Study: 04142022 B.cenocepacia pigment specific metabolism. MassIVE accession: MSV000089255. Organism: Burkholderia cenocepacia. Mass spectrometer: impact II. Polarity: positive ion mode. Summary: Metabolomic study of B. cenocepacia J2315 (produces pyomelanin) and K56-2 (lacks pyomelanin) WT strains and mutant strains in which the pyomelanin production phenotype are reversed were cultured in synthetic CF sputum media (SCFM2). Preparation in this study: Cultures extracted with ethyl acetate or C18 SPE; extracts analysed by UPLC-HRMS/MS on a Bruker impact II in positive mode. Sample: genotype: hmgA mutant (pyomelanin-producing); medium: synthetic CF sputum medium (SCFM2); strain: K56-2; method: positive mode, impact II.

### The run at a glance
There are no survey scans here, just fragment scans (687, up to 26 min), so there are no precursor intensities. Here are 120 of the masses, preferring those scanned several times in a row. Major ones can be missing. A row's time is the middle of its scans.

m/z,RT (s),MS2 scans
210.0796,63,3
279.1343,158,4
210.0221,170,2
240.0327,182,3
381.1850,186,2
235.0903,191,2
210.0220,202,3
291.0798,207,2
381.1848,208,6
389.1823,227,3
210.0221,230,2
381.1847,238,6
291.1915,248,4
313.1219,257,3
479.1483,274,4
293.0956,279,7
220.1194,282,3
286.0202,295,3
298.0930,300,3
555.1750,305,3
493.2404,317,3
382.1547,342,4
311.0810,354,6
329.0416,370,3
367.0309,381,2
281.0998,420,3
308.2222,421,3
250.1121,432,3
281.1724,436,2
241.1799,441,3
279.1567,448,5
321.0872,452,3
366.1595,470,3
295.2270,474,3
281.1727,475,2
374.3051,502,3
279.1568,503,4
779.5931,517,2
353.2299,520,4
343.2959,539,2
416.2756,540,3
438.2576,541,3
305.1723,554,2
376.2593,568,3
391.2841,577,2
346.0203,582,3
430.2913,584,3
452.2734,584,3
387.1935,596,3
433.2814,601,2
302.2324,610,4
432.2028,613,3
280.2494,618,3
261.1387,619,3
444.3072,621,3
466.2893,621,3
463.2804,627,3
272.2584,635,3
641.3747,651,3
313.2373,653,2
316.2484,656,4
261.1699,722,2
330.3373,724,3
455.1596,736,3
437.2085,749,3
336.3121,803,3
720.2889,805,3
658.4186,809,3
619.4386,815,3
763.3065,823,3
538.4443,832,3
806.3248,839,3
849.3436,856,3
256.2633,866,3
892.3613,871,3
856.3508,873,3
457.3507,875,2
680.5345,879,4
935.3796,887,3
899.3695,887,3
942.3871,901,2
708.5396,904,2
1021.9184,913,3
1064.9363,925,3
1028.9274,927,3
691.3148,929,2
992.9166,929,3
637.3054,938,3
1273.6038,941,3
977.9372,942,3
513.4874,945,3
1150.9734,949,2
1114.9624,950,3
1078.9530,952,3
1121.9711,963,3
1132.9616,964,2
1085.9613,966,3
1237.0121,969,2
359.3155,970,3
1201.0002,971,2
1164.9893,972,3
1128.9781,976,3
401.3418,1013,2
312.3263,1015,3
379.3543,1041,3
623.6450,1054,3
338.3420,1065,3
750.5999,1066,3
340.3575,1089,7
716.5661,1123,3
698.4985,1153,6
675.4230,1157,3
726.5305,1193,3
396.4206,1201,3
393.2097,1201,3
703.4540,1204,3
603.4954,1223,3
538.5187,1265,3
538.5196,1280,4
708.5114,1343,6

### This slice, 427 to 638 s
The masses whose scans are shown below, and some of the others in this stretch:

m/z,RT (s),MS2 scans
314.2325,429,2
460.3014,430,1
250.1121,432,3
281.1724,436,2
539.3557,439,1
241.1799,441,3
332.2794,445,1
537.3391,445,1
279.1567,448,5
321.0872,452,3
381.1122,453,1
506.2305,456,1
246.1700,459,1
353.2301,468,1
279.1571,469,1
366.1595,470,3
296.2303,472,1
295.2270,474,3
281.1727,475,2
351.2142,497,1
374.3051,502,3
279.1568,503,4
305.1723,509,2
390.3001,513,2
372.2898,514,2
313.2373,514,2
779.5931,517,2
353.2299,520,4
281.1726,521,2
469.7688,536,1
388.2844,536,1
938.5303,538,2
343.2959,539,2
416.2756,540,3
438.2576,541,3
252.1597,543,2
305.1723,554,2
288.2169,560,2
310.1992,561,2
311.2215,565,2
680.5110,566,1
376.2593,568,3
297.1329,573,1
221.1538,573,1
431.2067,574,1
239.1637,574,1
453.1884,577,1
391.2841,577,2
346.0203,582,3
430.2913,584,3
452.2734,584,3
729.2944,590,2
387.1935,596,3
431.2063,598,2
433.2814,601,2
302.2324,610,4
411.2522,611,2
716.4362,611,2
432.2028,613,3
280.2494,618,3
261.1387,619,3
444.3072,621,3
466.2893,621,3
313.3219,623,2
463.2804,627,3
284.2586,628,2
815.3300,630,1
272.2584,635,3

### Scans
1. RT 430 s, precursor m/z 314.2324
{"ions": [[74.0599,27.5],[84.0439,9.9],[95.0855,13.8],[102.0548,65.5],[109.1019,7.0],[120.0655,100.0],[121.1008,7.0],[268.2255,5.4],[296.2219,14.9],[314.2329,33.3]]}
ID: The ion is C17H32NO4+. Estimated probability 1.00.
Peak assignments:
  314.2329 precursor
  296.2219 C17H30NO3+ (loss of H2O)
  121.1008 C9H13+
  120.0655 C4H10NO3+
  109.1019 C8H13+
  102.0548 C4H8NO2+
  95.0855 C7H11+
  84.0439 C4H6NO+
  74.0599 C3H8NO+

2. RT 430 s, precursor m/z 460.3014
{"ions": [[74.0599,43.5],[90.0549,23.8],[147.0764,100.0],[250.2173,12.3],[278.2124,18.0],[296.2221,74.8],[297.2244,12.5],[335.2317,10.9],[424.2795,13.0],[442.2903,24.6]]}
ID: Ion C22H42N3O7+, likely [M+H]+ of C22H41N3O7; structure open. Estimated probability 0.94.
Peak assignments:
  442.2903 C22H40N3O6+ (loss of H2O)
  424.2795 C22H38N3O5+ (loss of 2 H2O)
  335.2317 C19H31N2O3+
  296.2221 C17H30NO3+
  147.0764 C5H11N2O3+
  90.0549 C3H8NO2+
  74.0599 C3H8NO+
Chance of each structure for C22H41N3O7 [M+H]+:
  CCCCCCCCCCC(O)CC(=O)NC(C(=O)NCC(=O)NC(C)C(=O)O)C(C)O (in silico) (21%)
  not listed (79%)

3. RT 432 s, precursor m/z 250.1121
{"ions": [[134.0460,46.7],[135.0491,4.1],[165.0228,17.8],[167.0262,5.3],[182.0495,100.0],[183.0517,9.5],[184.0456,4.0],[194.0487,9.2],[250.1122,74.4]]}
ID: Ion C11H16N5S+, likely [M+H]+ of C11H15N5S; structure open. Estimated probability 0.98.
Peak assignments:
  250.1122 precursor
  194.0487 C7H8N5S+ (loss of C4H8)
  182.0495 C6H8N5S+ (loss of C5H8)
  165.0228 C6H5N4S+ (loss of C5H11N)
  134.0460 C5H4N5+
Chance of each structure for C11H15N5S [M+H]+:
  N-(3-methylbut-2-enyl)-2-methylsulfanyl-7H-purin-6-amine, CSc1nc(NCC=C(C)C)c2[nH]cnc2n1 (34%)
  not listed (66%)

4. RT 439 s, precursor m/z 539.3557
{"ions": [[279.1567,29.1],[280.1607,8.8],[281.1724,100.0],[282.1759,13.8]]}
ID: The ion is C28H52NaO8+. Estimated probability 1.00.
Peak assignments:
  281.1724 C14H26NaO4+
  279.1567 C14H24NaO4+

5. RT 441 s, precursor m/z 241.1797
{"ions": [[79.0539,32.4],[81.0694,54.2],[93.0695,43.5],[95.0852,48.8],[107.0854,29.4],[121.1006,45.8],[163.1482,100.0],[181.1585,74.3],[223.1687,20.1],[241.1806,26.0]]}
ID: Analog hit: FA 12:1;O | [M+H]+ | delta +26.0157 | +C2H2. So [M+H]+ of C14H24O3. Treat the relationship as a lead only.
Peak assignments:
  241.1806 precursor
  223.1687 C14H23O2+ (loss of H2O)
  181.1585 C12H21O+ (loss of C2H4O2)
  163.1482 C12H19+ (loss of C2H6O3)
  121.1006 C9H13+
  107.0854 C8H11+
  95.0852 C7H11+
  93.0695 C7H9+
  81.0694 C6H9+
  79.0539 C6H7+

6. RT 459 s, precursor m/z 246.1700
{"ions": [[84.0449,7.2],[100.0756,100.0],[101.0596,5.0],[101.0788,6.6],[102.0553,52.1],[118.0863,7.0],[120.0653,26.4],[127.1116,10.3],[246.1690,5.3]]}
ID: The ion is C12H24NO4+. Estimated probability 1.00.
Peak assignments:
  246.1690 precursor
  127.1116 C8H15O+
  120.0653 C4H10NO3+
  118.0863 C5H12NO2+
  102.0553 C4H8NO2+
  101.0596 C5H9O2+
  100.0756 C5H10NO+
  84.0449 C4H6NO+

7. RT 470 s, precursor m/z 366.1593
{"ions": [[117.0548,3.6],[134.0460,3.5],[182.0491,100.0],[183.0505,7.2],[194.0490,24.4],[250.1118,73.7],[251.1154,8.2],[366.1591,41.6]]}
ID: Ion C16H24N5O3S+, likely [M+H]+ of C16H23N5O3S; structure open. Estimated probability 0.94. Likely class: Purine nucleosides.
Peak assignments:
  366.1591 precursor
  250.1118 C11H16N5S+
  194.0490 C7H8N5S+
  182.0491 C6H8N5S+
Chance of each structure for C16H23N5O3S [M+H]+:
  CSc1nc(NCC=C(C)C)c2ncn(C3CC(O)C(CO)O3)c2n1 (in silico) (19%)
  not listed (81%)

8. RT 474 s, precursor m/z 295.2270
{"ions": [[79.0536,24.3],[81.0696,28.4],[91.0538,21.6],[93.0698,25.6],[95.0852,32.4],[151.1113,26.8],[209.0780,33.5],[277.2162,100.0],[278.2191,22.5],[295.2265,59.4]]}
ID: A weak lead: FA 18:3;O, C18H30O3, [M+H]+. Estimated probability 0.54.
Peak assignments:
  295.2265 precursor
  277.2162 C18H29O2+ (loss of H2O)
  151.1113 C10H15O+
  95.0852 C7H11+
  93.0698 C7H9+
  91.0538 C7H7+
  81.0696 C6H9+
  79.0536 C6H7+

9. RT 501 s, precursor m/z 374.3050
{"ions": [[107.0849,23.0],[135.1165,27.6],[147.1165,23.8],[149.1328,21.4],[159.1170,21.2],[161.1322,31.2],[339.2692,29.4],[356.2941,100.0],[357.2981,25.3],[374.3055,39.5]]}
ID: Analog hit: ChenoDeoxyCholic acid | CC(CCC(=O)O)C1CCC2C3C(O)CC4CC(O)CCC4(C)C3CCC12C | [M+H-H2O]+ | delta -0.9840 | +HN -O. That gives C24H40NO2+. Most simply O replaced by NH (such as acid to amide), position undetermined. The scaffold is a hypothesis.
Peak assignments:
  374.3055 precursor
  356.2941 C24H38NO+ (loss of H2O)
  161.1322 C12H17+
  159.1170 C12H15+
  149.1328 C11H17+
  147.1165 C11H15+
  135.1165 C10H15+
  107.0849 C8H11+

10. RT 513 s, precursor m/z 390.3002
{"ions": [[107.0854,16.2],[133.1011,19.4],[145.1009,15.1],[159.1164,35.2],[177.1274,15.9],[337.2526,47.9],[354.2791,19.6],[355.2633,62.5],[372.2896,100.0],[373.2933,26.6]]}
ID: The ion is C24H40NO3+. Estimated probability 1.00.
Peak assignments:
  372.2896 C24H38NO2+ (loss of H2O)
  355.2633 C24H35O2+ (loss of H2O + NH3)
  354.2791 C24H36NO+ (loss of 2 H2O)
  337.2526 C24H33O+ (loss of 2 H2O + NH3)
  177.1274 C12H17O+
  159.1164 C12H15+
  145.1009 C11H13+
  133.1011 C10H13+
  107.0854 C8H11+

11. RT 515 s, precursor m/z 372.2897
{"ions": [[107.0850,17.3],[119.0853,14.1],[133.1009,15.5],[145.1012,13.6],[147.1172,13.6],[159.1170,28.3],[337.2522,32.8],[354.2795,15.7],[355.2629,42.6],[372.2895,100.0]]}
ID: The ion is C24H38NO2+. Estimated probability 0.99.
Peak assignments:
  372.2895 precursor
  355.2629 C24H35O2+ (loss of NH3)
  354.2795 C24H36NO+ (loss of H2O)
  337.2522 C24H33O+ (loss of H2O + NH3)
  159.1170 C12H15+
  147.1172 C11H15+
  145.1012 C11H13+
  133.1009 C10H13+
  119.0853 C9H11+
  107.0850 C8H11+

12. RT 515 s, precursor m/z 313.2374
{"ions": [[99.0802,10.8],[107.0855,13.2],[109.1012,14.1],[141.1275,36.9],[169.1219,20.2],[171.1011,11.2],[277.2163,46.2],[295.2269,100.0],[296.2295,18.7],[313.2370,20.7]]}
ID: The ion is C18H33O4+. Estimated probability 1.00.
Peak assignments:
  313.2370 precursor
  295.2269 C18H31O3+ (loss of H2O)
  277.2163 C18H29O2+ (loss of 2 H2O)
  171.1011 C9H15O3+
  169.1219 C10H17O2+
  141.1275 C9H17O+
  109.1012 C8H13+
  107.0855 C8H11+
  99.0802 C6H11O+

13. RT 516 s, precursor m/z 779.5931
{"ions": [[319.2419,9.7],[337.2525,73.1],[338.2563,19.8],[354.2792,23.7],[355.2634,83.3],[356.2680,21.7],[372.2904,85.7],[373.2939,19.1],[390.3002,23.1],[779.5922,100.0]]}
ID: The ion is C48H79N2O6+. Another ion of the same compound would help confirm this. Estimated probability 0.94.
Peak assignments:
  779.5922 precursor
  390.3002 C24H40NO3+
  372.2904 C24H38NO2+
  355.2634 C24H35O2+
  354.2792 C24H36NO+
  337.2525 C24H33O+
  319.2419 C24H31+

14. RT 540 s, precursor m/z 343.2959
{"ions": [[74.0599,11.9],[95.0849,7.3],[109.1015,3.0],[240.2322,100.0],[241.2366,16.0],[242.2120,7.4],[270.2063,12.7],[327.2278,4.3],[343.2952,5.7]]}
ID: The ion is C19H39N2O3+. Estimated probability 1.00.
Peak assignments:
  343.2952 precursor
  270.2063 C15H28NO3+ (loss of C4H11N)
  242.2120 C14H28NO2+
  240.2322 C15H30NO+
  95.0849 C7H11+
  74.0599 C3H8NO+

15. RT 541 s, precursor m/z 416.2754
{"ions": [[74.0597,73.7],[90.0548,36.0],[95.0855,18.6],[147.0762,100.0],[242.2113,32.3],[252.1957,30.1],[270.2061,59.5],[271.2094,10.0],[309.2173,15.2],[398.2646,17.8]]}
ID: Ion C20H38N3O6+, likely [M+H]+ of C20H37N3O6; structure open. Estimated probability 0.99. Likely class: Carboxylic acids and derivatives.
Peak assignments:
  398.2646 C20H36N3O5+ (loss of H2O)
  309.2173 C17H29N2O3+
  270.2061 C15H28NO3+
  252.1957 C15H26NO2+
  242.2113 C14H28NO2+
  147.0762 C5H11N2O3+
  95.0855 C7H11+
  90.0548 C3H8NO2+
  74.0597 C3H8NO+

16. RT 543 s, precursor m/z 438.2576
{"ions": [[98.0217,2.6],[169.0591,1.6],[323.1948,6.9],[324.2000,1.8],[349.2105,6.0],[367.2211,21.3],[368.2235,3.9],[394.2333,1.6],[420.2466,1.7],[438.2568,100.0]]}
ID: Elutes with scan 15, and the two masses fit one molecule, C20H37N3O6, as [M+H]+ there and [M+Na]+ here. So this ion is probably C20H37N3NaO6+.
Peak assignments:
  438.2568 precursor
  420.2466 C20H35N3NaO5+ (loss of H2O)
  323.1948 C15H28N2NaO4+
  169.0591 C5H10N2NaO3+
  98.0217 C2H5NNaO2+

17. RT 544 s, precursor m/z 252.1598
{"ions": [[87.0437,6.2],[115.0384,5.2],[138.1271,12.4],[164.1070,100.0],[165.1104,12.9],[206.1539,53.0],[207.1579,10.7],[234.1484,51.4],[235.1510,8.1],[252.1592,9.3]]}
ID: Ion C14H22NO3+, likely [M+H]+ of C14H21NO3; structure open. Estimated probability 0.99.
Peak assignments:
  252.1592 precursor
  234.1484 C14H20NO2+ (loss of H2O)
  206.1539 C13H20NO+ (loss of CH2O2)
  164.1070 C10H14NO+ (loss of C4H8O2)
  138.1271 C9H16N+
  115.0384 C5H7O3+
  87.0437 C4H7O2+

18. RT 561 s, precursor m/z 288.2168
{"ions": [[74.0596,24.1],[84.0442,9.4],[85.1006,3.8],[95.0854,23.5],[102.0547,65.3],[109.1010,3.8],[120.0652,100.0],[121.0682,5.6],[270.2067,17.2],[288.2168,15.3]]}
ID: The ion is C15H30NO4+. Estimated probability 1.00.
Peak assignments:
  288.2168 precursor
  270.2067 C15H28NO3+ (loss of H2O)
  120.0652 C4H10NO3+
  102.0547 C4H8NO2+
  95.0854 C7H11+
  84.0442 C4H6NO+
  74.0596 C3H8NO+

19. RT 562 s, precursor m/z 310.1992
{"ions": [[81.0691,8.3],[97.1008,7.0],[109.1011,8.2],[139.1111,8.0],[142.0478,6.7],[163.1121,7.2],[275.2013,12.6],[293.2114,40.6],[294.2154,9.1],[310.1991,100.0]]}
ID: The ion is C15H29NNaO4+. Another ion of the same compound would help confirm this.

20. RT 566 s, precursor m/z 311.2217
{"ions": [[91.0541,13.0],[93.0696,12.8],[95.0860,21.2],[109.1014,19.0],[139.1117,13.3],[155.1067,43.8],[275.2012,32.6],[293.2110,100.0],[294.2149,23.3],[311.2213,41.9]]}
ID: The ion is C18H31O4+. Estimated probability 1.00.
Peak assignments:
  311.2213 precursor
  293.2110 C18H29O3+ (loss of H2O)
  155.1067 C9H15O2+
  139.1117 C9H15O+
  109.1014 C8H13+
  95.0860 C7H11+
  93.0696 C7H9+
  91.0541 C7H7+

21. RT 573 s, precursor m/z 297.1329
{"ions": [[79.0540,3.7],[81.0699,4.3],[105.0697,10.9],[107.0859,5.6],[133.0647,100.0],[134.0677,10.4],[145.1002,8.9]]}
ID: Ion C15H21O6+, likely [M+H]+ of C15H20O6; structure open. Estimated probability 0.91.
Peak assignments:
  145.1002 C11H13+
  133.0647 C9H9O+
  107.0859 C8H11+
  105.0697 C8H9+
  81.0699 C6H9+

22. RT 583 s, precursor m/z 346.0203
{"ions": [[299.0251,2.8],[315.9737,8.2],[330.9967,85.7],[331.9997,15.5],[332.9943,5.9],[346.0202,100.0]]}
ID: Candidate ion formulas, none certain: C16H12NO4S2+ 0.22; C10H13NNaO9S+ 0.09.

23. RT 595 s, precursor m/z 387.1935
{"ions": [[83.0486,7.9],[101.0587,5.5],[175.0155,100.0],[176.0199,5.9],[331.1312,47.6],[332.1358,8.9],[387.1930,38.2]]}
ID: Best ion formula, uncertain: C19H32O6P+. Estimated probability 0.66.
Peak assignments:
  387.1930 precursor
  331.1312 C15H24O6P+ (loss of C4H8)
  175.0155 C6H8O4P+
  101.0587 C5H9O2+
  83.0486 C5H7O+
Chance of each structure for C19H31O6P [M+H]+:
  CC(C)(C)c1ccc(OP2(=O)OCC(CO)(CO)CO2)c(C(C)(C)C)c1 (in silico) (18%)
  not listed (82%)

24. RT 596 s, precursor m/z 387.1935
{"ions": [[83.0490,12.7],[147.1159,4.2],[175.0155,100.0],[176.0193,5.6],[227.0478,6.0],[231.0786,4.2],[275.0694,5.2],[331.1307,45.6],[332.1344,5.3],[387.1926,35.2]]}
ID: Neutral losses: C4H8 to 331.1307. Fragments with one fitting formula: 83.0490 C5H7O+.

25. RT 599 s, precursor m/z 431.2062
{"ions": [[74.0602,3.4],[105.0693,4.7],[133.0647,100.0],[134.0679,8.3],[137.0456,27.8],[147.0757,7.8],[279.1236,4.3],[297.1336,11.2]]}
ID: Ion C24H31O7+, likely [M+H]+ of C24H30O7; structure open. Estimated probability 0.90.
Peak assignments:
  297.1336 C15H21O6+
  133.0647 C9H9O+
  105.0693 C8H9+

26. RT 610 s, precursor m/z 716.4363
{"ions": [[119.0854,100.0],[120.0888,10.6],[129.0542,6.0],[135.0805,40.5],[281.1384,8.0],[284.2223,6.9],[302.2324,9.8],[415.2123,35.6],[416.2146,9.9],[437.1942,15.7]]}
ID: Fragments with one fitting formula: 135.0805 C9H11O+, 129.0542 C6H9O3+, 119.0854 C9H11+.

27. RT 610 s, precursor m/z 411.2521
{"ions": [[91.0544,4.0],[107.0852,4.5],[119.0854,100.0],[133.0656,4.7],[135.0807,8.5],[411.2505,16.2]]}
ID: Fragments with one fitting formula: 135.0807 C9H11O+, 119.0854 C9H11+.

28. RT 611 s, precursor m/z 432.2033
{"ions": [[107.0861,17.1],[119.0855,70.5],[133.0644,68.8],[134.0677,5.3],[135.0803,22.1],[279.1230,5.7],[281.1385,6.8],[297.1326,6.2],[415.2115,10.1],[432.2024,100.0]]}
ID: Fragments with one fitting formula: 135.0803 C9H11O+, 119.0855 C9H11+.

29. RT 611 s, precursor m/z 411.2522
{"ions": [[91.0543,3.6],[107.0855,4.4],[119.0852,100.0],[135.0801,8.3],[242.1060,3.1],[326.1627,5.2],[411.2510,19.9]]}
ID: Fragments with one fitting formula: 135.0801 C9H11O+, 119.0852 C9H11+. Candidate ion formulas, none certain: C21H36ClN4O2+ 0.12.

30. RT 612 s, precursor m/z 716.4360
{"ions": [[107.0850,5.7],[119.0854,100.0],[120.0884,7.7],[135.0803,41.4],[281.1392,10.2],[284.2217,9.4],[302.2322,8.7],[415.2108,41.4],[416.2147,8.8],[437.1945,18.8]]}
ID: Fragments with one fitting formula: 135.0803 C9H11O+, 119.0854 C9H11+, 107.0850 C8H11+.

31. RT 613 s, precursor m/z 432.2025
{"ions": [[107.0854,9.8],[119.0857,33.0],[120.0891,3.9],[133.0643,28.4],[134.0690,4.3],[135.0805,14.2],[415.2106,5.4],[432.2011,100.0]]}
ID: Fragments with one fitting formula: 135.0805 C9H11O+, 119.0857 C9H11+, 107.0854 C8H11+.

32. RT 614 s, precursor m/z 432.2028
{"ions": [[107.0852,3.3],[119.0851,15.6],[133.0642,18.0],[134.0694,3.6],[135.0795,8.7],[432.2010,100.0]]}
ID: Fragments with one fitting formula: 133.0642 C9H9O+, 119.0851 C9H11+, 107.0852 C8H11+.

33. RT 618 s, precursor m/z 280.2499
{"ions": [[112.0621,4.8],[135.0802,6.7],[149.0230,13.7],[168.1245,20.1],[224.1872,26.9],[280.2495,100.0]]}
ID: Ion C15H30N5+, likely [M+H]+ of C15H29N5; structure open. A better scan would help confirm this. Estimated probability 0.91.
Peak assignments:
  280.2495 precursor
  224.1872 C11H22N5+ (loss of C4H8)
  168.1245 C7H14N5+

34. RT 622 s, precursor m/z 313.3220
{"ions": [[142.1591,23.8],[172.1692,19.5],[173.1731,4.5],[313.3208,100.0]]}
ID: Ion C19H41N2O+, likely [M+H]+ of C19H40N2O; structure open. A better scan would help confirm this. Estimated probability 0.91.
Peak assignments:
  313.3208 precursor
  172.1692 C10H22NO+
  142.1591 C9H20N+

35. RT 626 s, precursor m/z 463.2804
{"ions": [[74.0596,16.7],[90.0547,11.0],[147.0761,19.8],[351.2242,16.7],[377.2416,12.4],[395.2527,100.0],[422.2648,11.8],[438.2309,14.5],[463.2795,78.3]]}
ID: Fragments with one fitting formula: 147.0761 C5H11N2O3+, 90.0547 C3H8NO2+, 74.0596 C3H8NO+.

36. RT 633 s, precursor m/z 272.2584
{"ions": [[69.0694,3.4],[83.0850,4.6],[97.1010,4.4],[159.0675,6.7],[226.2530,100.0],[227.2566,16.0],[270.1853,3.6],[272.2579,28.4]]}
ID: [M+H]+ of C16H33NO2; a weak lead is 2-aminohexadecanoic acid, CCCCCCCCCCCCCCC(N)C(=O)O or something close to it. Estimated probability 0.53.
Peak assignments:
  272.2579 precursor
  226.2530 C15H32N+ (loss of CH2O2)
  97.1010 C7H13+
  83.0850 C6H11+

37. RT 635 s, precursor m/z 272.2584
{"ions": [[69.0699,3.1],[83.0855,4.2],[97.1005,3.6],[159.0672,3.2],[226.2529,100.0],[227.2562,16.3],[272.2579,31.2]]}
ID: [M+H]+ of C16H33NO2; a weak lead is 2-aminohexadecanoic acid, CCCCCCCCCCCCCCC(N)C(=O)O or something close to it. Estimated probability 0.53.
Peak assignments:
  272.2579 precursor
  226.2529 C15H32N+ (loss of CH2O2)
  83.0855 C6H11+

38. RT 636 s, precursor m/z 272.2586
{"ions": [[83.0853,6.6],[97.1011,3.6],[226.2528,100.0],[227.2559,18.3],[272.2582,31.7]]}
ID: [M+H]+ of C16H33NO2; a weak lead is 2-aminohexadecanoic acid, CCCCCCCCCCCCCCC(N)C(=O)O or something close to it. Estimated probability 0.53.
Peak assignments:
  272.2582 precursor
  226.2528 C15H32N+ (loss of CH2O2)
  83.0853 C6H11+

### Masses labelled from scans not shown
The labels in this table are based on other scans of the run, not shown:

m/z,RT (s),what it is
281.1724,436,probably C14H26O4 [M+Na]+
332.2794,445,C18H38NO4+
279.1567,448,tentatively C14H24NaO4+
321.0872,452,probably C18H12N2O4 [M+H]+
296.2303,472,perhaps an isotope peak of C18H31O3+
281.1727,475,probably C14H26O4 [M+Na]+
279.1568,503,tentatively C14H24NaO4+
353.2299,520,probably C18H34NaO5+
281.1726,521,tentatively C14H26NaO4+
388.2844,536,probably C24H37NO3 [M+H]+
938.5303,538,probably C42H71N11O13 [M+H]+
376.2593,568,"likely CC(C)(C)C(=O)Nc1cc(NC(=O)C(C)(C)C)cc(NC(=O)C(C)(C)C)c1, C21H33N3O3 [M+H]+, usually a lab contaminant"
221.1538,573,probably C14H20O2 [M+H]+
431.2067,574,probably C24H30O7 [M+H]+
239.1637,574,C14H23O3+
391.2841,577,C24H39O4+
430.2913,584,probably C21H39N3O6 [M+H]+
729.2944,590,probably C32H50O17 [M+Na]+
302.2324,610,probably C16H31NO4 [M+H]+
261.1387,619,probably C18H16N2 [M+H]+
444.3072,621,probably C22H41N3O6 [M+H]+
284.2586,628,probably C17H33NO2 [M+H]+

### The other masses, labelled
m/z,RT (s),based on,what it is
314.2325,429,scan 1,C17H32NO4+
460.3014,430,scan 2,probably C22H41N3O7 [M+H]+
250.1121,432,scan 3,probably C11H15N5S [M+H]+
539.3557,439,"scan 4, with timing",probably [2M+Na]+ of the molecule that gives 281.1724 (C14H26O4)
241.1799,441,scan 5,probably C14H24O3 [M+H]+
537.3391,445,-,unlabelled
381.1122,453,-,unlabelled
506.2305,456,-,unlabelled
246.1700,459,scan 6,C12H24NO4+
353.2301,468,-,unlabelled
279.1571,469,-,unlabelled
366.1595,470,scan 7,probably C16H23N5O3S [M+H]+
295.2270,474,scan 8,"tentatively FA 18:3;O, C18H30O3 [M+H]+"
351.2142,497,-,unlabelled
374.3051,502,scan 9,C24H40NO2+
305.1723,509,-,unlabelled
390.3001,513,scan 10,C24H40NO3+
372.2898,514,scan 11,C24H38NO2+
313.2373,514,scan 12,C18H33O4+
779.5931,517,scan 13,probably C48H79N2O6+
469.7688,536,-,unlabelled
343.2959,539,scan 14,C19H39N2O3+
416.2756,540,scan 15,probably C20H37N3O6 [M+H]+
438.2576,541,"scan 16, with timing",probably [M+Na]+ of the molecule that gives 416.2756 (C20H37N3O6)
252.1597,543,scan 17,probably C14H21NO3 [M+H]+
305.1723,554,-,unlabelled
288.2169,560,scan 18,C15H30NO4+
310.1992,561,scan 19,probably C15H29NNaO4+
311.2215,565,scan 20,C18H31O4+
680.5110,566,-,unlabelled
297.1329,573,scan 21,probably C15H20O6 [M+H]+
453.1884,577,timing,probably [M+Na]+ of the molecule that gives 431.2067 (C24H30O7)
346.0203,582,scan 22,unlabelled
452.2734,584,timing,probably [M+Na]+ of the molecule that gives 430.2913 (C21H39N3O6)
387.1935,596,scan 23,tentatively C19H32O6P+
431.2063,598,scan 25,probably C24H30O7 [M+H]+
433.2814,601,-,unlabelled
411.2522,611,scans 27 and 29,unlabelled
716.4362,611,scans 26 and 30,unlabelled
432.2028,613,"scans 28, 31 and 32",unlabelled
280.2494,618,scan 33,probably C15H29N5 [M+H]+
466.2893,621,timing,probably [M+Na]+ of the molecule that gives 444.3072 (C22H41N3O6)
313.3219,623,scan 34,probably C19H40N2O [M+H]+
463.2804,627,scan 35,unlabelled
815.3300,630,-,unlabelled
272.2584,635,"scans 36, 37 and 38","tentatively 2-aminohexadecanoic acid or an isomer, C16H33NO2 [M+H]+"

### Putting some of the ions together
- At 436 s, 2 masses probably come from one molecule, C14H26O4: 281.1724 [M+Na]+ and 539.3557 [2M+Na]+.
- At 540 s, 2 masses probably come from one molecule, C20H37N3O6: 416.2756 [M+H]+ and 438.2576 [M+Na]+.
- At 574 s, 2 masses probably come from one molecule, C24H30O7: 431.2067 [M+H]+ and 453.1884 [M+Na]+.
- At 584 s, 2 masses probably come from one molecule, C21H39N3O6: 430.2913 [M+H]+ and 452.2734 [M+Na]+.
- At 621 s, 2 masses probably come from one molecule, C22H41N3O6: 444.3072 [M+H]+ and 466.2893 [M+Na]+.